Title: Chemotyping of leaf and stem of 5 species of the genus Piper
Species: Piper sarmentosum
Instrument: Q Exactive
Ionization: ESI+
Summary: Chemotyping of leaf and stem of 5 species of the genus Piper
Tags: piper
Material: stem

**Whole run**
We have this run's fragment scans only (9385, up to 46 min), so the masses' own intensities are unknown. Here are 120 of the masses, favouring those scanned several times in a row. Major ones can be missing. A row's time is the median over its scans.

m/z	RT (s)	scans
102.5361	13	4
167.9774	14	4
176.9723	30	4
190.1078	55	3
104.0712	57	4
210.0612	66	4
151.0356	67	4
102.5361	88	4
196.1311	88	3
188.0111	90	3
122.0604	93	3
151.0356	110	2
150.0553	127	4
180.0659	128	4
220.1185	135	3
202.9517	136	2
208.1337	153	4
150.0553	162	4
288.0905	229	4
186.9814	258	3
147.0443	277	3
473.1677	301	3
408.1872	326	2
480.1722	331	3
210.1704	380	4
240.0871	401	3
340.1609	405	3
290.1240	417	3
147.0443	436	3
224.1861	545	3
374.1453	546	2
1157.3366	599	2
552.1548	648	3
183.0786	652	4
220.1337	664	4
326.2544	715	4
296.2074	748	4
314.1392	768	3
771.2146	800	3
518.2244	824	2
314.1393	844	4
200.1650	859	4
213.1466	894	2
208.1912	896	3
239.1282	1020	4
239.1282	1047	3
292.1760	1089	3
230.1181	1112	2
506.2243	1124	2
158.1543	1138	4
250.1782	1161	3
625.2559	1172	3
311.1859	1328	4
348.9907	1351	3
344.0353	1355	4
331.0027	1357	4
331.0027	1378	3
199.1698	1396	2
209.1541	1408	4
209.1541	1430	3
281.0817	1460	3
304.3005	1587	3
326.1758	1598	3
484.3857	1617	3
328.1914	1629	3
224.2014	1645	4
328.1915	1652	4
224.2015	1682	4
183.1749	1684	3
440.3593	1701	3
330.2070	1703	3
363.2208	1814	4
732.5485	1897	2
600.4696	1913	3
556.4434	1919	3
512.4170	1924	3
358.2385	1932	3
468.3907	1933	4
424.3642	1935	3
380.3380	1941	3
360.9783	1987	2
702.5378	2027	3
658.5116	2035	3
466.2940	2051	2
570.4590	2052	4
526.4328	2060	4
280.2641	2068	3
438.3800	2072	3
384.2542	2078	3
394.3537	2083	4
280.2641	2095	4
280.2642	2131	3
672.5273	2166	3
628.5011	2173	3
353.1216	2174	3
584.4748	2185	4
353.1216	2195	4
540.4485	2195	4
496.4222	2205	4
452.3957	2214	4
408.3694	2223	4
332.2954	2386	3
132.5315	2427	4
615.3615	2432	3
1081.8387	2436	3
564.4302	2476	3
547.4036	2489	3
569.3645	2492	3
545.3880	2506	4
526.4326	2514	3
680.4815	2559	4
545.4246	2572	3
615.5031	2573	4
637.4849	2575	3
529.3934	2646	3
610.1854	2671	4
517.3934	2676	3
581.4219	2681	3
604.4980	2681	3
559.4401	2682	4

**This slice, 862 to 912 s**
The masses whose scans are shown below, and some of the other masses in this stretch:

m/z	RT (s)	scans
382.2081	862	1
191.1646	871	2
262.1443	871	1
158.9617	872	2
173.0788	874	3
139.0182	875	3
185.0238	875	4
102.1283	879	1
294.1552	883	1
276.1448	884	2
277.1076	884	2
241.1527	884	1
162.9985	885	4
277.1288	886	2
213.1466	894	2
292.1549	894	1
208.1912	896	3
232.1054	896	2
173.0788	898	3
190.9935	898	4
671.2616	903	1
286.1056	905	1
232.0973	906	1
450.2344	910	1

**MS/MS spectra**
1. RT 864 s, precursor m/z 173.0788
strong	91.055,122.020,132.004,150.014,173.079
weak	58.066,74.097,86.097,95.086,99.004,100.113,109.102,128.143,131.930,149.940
Ion formula C6H14NaO4+; adduct and structure open. Another ion of the same compound would help confirm this. Some main peaks are unassigned, so the spectrum may be mixed.

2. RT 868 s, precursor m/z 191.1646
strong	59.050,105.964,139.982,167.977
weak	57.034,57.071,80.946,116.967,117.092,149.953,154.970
Ion C10H23O3+, likely [M+H]+ of C10H22O3; structure open. Some main peaks are unassigned, so the spectrum may be mixed.

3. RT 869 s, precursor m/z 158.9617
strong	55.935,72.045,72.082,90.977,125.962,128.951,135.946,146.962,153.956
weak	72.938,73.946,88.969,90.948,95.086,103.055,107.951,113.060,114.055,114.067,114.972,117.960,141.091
Likely salt cluster ion.

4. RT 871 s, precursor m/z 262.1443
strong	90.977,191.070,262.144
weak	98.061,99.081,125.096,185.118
Ion formula C15H20NO3+; adduct and structure open.
Peak formulas, by exact mass: 125.096 = C8H13O+ | 191.070 = C11H11O3+ (loss of C4H9N) | 262.144 = precursor

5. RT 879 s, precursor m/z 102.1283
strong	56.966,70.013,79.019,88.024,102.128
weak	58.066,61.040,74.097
Best ion formula, uncertain: C6H16N+. The call may need more than this one scan. Some main peaks are unassigned, so the spectrum may be mixed.

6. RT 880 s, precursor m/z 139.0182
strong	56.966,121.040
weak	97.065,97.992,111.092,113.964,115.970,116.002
Reads as calcium adduct ion (CaC4H7N2O+).

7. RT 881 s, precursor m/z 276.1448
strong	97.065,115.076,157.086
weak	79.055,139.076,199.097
Ion C12H22NO6+, likely [M+NH4]+ of C12H18O6; structure open.
Peak formulas, by exact mass: 79.055 = C6H7+ | 97.065 = C6H9O+ | 115.076 = C6H11O2+ | 139.076 = C8H11O2+ | 157.086 = C8H13O3+

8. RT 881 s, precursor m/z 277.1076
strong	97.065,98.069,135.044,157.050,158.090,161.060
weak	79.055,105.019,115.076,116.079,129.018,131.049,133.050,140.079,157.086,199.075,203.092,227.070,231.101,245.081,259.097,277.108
Likely 7,8-dihydromethysticin, COC1=CC(=O)OC(CCc2ccc3c(c2)OCO3)C1 (C15H16O5, [M+H]+). Likely class: Kavalactones.
Structure candidates for C15H16O5 [M+H]+, most likely first: 7,8-dihydromethysticin, COC1=CC(=O)OC(CCc2ccc3c(c2)OCO3)C1 (0.81) | other (0.19)
Peak formulas, by exact mass: 97.065 = C6H9O+ | 115.076 = C6H11O2+ | 129.018 = C5H5O4+ | 131.049 = C9H7O+ | 133.050 = C5H9O4+ | 135.044 = C8H7O2+ methylenedioxybenzyl or methoxybenzoyl | 157.050 = C7H9O4+ | 157.086 = C8H13O3+ (*CCC1CC(OC)=CC(=O)O1) | 161.060 = C10H9O2+ | 227.070 = C14H11O3+ | 245.081 = C14H13O4+ (loss of CH4O) | 277.108 = precursor

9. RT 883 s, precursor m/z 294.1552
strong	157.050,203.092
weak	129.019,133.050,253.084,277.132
Likely Triethyl citrate, CCOC(=O)CC(O)(CC(=O)OCC)C(=O)OCC (C12H20O7, [M+NH4]+). Likely class: Carboxylic acids and derivatives.
Structure candidates for C12H20O7 [M+NH4]+, most likely first: Triethyl citrate, CCOC(=O)CC(O)(CC(=O)OCC)C(=O)OCC (0.87) | other (0.13)
Peak formulas, by exact mass: 157.050 = C7H9O4+ | 203.092 = C9H15O5+ (loss of C3H9NO2)

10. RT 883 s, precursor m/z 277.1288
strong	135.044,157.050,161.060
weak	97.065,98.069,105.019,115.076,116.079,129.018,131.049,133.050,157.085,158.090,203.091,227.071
Comes out with scan 9, and the two masses fit one molecule, C12H20O7, as [M+NH4]+ there and [M+H]+ here. Likely Triethyl citrate, CCOC(=O)CC(O)(CC(=O)OCC)C(=O)OCC (C12H20O7, [M+H]+).
Structure candidates for C12H20O7 [M+H]+, most likely first: Triethyl citrate, CCOC(=O)CC(O)(CC(=O)OCC)C(=O)OCC (0.82) | other (0.18)
Peak formulas, by exact mass: 97.065 = C6H9O+ | 129.018 = C5H5O4+ | 131.049 = C9H7O+ | 133.050 = C5H9O4+ | 135.044 = C8H7O2+ | 157.050 = C7H9O4+ | 157.085 = C8H13O3+ | 161.060 = C10H9O2+ | 203.091 = C9H15O5+ (loss of C3H6O2)

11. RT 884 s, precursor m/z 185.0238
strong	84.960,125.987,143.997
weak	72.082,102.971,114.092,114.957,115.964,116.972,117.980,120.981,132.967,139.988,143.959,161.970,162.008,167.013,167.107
Likely inorganic or metal-containing ion.

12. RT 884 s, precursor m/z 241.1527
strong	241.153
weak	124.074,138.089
Ion C10H22N2NaO3+, likely [M+Na]+ of C10H22N2O3; structure open. Another ion of the same compound would help confirm this.
Peak formulas, by exact mass: 124.074 = C5H11NNaO+ | 138.089 = C6H13NNaO+ | 241.153 = precursor

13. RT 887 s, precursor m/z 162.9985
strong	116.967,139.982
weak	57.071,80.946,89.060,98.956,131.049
Likely inorganic or metal-containing ion.

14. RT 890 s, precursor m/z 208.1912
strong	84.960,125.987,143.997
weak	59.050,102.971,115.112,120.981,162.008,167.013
Ion C10H26NO3+, likely [M+NH4]+ of C10H22O3; structure open. Some main peaks are unassigned, so the spectrum may be mixed.

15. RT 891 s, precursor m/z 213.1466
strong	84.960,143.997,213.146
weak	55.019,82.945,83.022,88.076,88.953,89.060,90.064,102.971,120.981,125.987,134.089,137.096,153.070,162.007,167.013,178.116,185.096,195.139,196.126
Appears at about the same time as scan 14, and the two masses fit one molecule, C10H22O3, as [M+NH4]+ there and [M+Na]+ here. So this ion is probably C10H22NaO3+.

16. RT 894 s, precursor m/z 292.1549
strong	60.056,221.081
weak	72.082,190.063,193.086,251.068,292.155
Ion formula C16H22NO4+; adduct and structure open.
Peak formulas, by exact mass: 221.081 = C12H13O4+ (loss of C4H9N) | 292.155 = precursor

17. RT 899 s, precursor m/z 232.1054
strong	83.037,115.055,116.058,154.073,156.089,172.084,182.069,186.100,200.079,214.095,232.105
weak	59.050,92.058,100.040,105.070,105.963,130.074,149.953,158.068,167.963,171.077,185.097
Ion formula C14H15O3+; adduct and structure open. The selected precursor is its M+1 isotope peak.

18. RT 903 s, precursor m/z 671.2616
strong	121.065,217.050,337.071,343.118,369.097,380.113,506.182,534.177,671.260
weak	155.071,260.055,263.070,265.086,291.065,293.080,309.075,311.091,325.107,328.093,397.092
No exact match. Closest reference: a known compound, COc1cc(C2c3c(cc(OC)c(O)c3OC)C=C(C(=O)NCCc3ccc(O)cc3)C2C(=O)NCCc2ccc(O)cc2)cc(OC)c1O ([M+H]+ 685.2756), shifted by -14.0157 (-CH2). Likely C37H38N2O10, observed as [M+H]+. Most simply one CH2 fewer (demethylated form or lower homolog), position undetermined. Treat the relationship as a lead only.
Peak formulas, by exact mass: 121.065 = C8H9O+ | 217.050 = C12H9O4+ | 263.070 = C17H11O3+ | 265.086 = C17H13O3+ | 309.075 = C18H13O5+ | 311.091 = C18H15O5+ | 325.107 = C19H17O5+ | 337.071 = C19H13O6+ | 343.118 = C19H19O6+ | 369.097 = C20H17O7+ | 380.113 = C21H18NO6+ | 506.182 = C28H28NO8+ | 534.177 = C29H28NO9+ | 671.260 = precursor

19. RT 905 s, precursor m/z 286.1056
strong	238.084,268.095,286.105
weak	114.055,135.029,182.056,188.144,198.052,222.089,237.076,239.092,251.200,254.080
Best ion formula, uncertain: C14H17NNaO4+.
Peak formulas, by exact mass: 198.052 = C10H9NNaO2+ (loss of C4H8O2) | 238.084 = C13H13NNaO2+ (loss of CH4O2) | 254.080 = C13H13NNaO3+ (loss of CH4O) | 268.095 = C14H15NNaO3+ (loss of H2O) | 286.105 = precursor

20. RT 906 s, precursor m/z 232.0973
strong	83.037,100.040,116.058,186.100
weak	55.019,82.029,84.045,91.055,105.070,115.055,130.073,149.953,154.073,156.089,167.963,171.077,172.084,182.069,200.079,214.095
Ion C13H14NO3+, likely [M+H]+ of C13H13NO3; structure open.
Peak formulas, by exact mass: 84.045 = C4H6NO+ | 100.040 = C4H6NO2+ | 105.070 = C8H9+ | 115.055 = C9H7+

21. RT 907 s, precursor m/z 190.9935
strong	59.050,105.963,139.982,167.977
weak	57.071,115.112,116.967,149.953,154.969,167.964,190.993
Likely inorganic or metal-containing ion.

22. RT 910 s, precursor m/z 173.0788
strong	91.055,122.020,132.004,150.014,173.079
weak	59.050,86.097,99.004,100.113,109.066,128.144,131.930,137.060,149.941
Ion formula C6H14NaO4+; adduct and structure open. Another ion of the same compound would help confirm this. Some main peaks are unassigned, so the spectrum may be mixed.

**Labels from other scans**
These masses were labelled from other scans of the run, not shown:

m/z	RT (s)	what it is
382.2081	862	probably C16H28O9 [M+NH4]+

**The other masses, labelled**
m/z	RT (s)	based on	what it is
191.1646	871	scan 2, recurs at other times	probably C10H22O3 [M+H]+ (the spectrum may be mixed) (perhaps background, or a peak's tail)
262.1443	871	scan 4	C15H20NO3+
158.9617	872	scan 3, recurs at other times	probably a salt cluster ion (perhaps background, or a peak's tail)
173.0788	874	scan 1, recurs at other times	probably C6H14NaO4+ (the spectrum may be mixed) (perhaps background, or a peak's tail)
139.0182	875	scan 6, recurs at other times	probably a calcium adduct ion (perhaps background, or a peak's tail)
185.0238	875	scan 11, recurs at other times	probably an inorganic or metal-containing ion (perhaps background, or a peak's tail)
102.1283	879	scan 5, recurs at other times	tentatively C6H16N+ (the spectrum may be mixed) (perhaps background, or a peak's tail)
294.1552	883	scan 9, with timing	probably [M+NH4]+ of the molecule that gives 277.1288 (likely Triethyl citrate), usually a lab contaminant
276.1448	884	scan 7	probably C12H18O6 [M+NH4]+
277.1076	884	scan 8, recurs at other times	likely 7,8-dihydromethysticin, C15H16O5 [M+H]+ (perhaps background, or a peak's tail)
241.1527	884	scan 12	probably C10H22N2O3 [M+Na]+
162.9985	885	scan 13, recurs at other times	probably an inorganic or metal-containing ion (perhaps background, or a peak's tail)
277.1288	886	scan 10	likely Triethyl citrate, C12H20O7 [M+H]+, usually a lab contaminant
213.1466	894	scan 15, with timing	probably [M+Na]+ of the molecule that gives 208.1912 (C10H22O3)
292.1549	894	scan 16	C16H22NO4+
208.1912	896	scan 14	probably C10H22O3 [M+NH4]+ (the spectrum may be mixed)
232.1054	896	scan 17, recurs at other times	perhaps an isotope peak of C14H15O3+ (perhaps background, or a peak's tail)
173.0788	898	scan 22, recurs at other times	probably C6H14NaO4+ (the spectrum may be mixed) (perhaps background, or a peak's tail)
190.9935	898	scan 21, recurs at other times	probably an inorganic or metal-containing ion (perhaps background, or a peak's tail)
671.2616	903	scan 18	probably C37H38N2O10 [M+H]+
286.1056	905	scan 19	tentatively C14H17NNaO4+
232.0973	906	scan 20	probably C13H13NO3 [M+H]+
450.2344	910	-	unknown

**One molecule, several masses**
- At 886 s, 2 masses probably come from one molecule, likely Triethyl citrate (C12H20O7), usually a lab contaminant: 277.1288 [M+H]+ and 294.1552 [M+NH4]+.
- At 896 s, 2 masses probably come from one molecule, C10H22O3: 208.1912 [M+NH4]+ and 213.1466 [M+Na]+.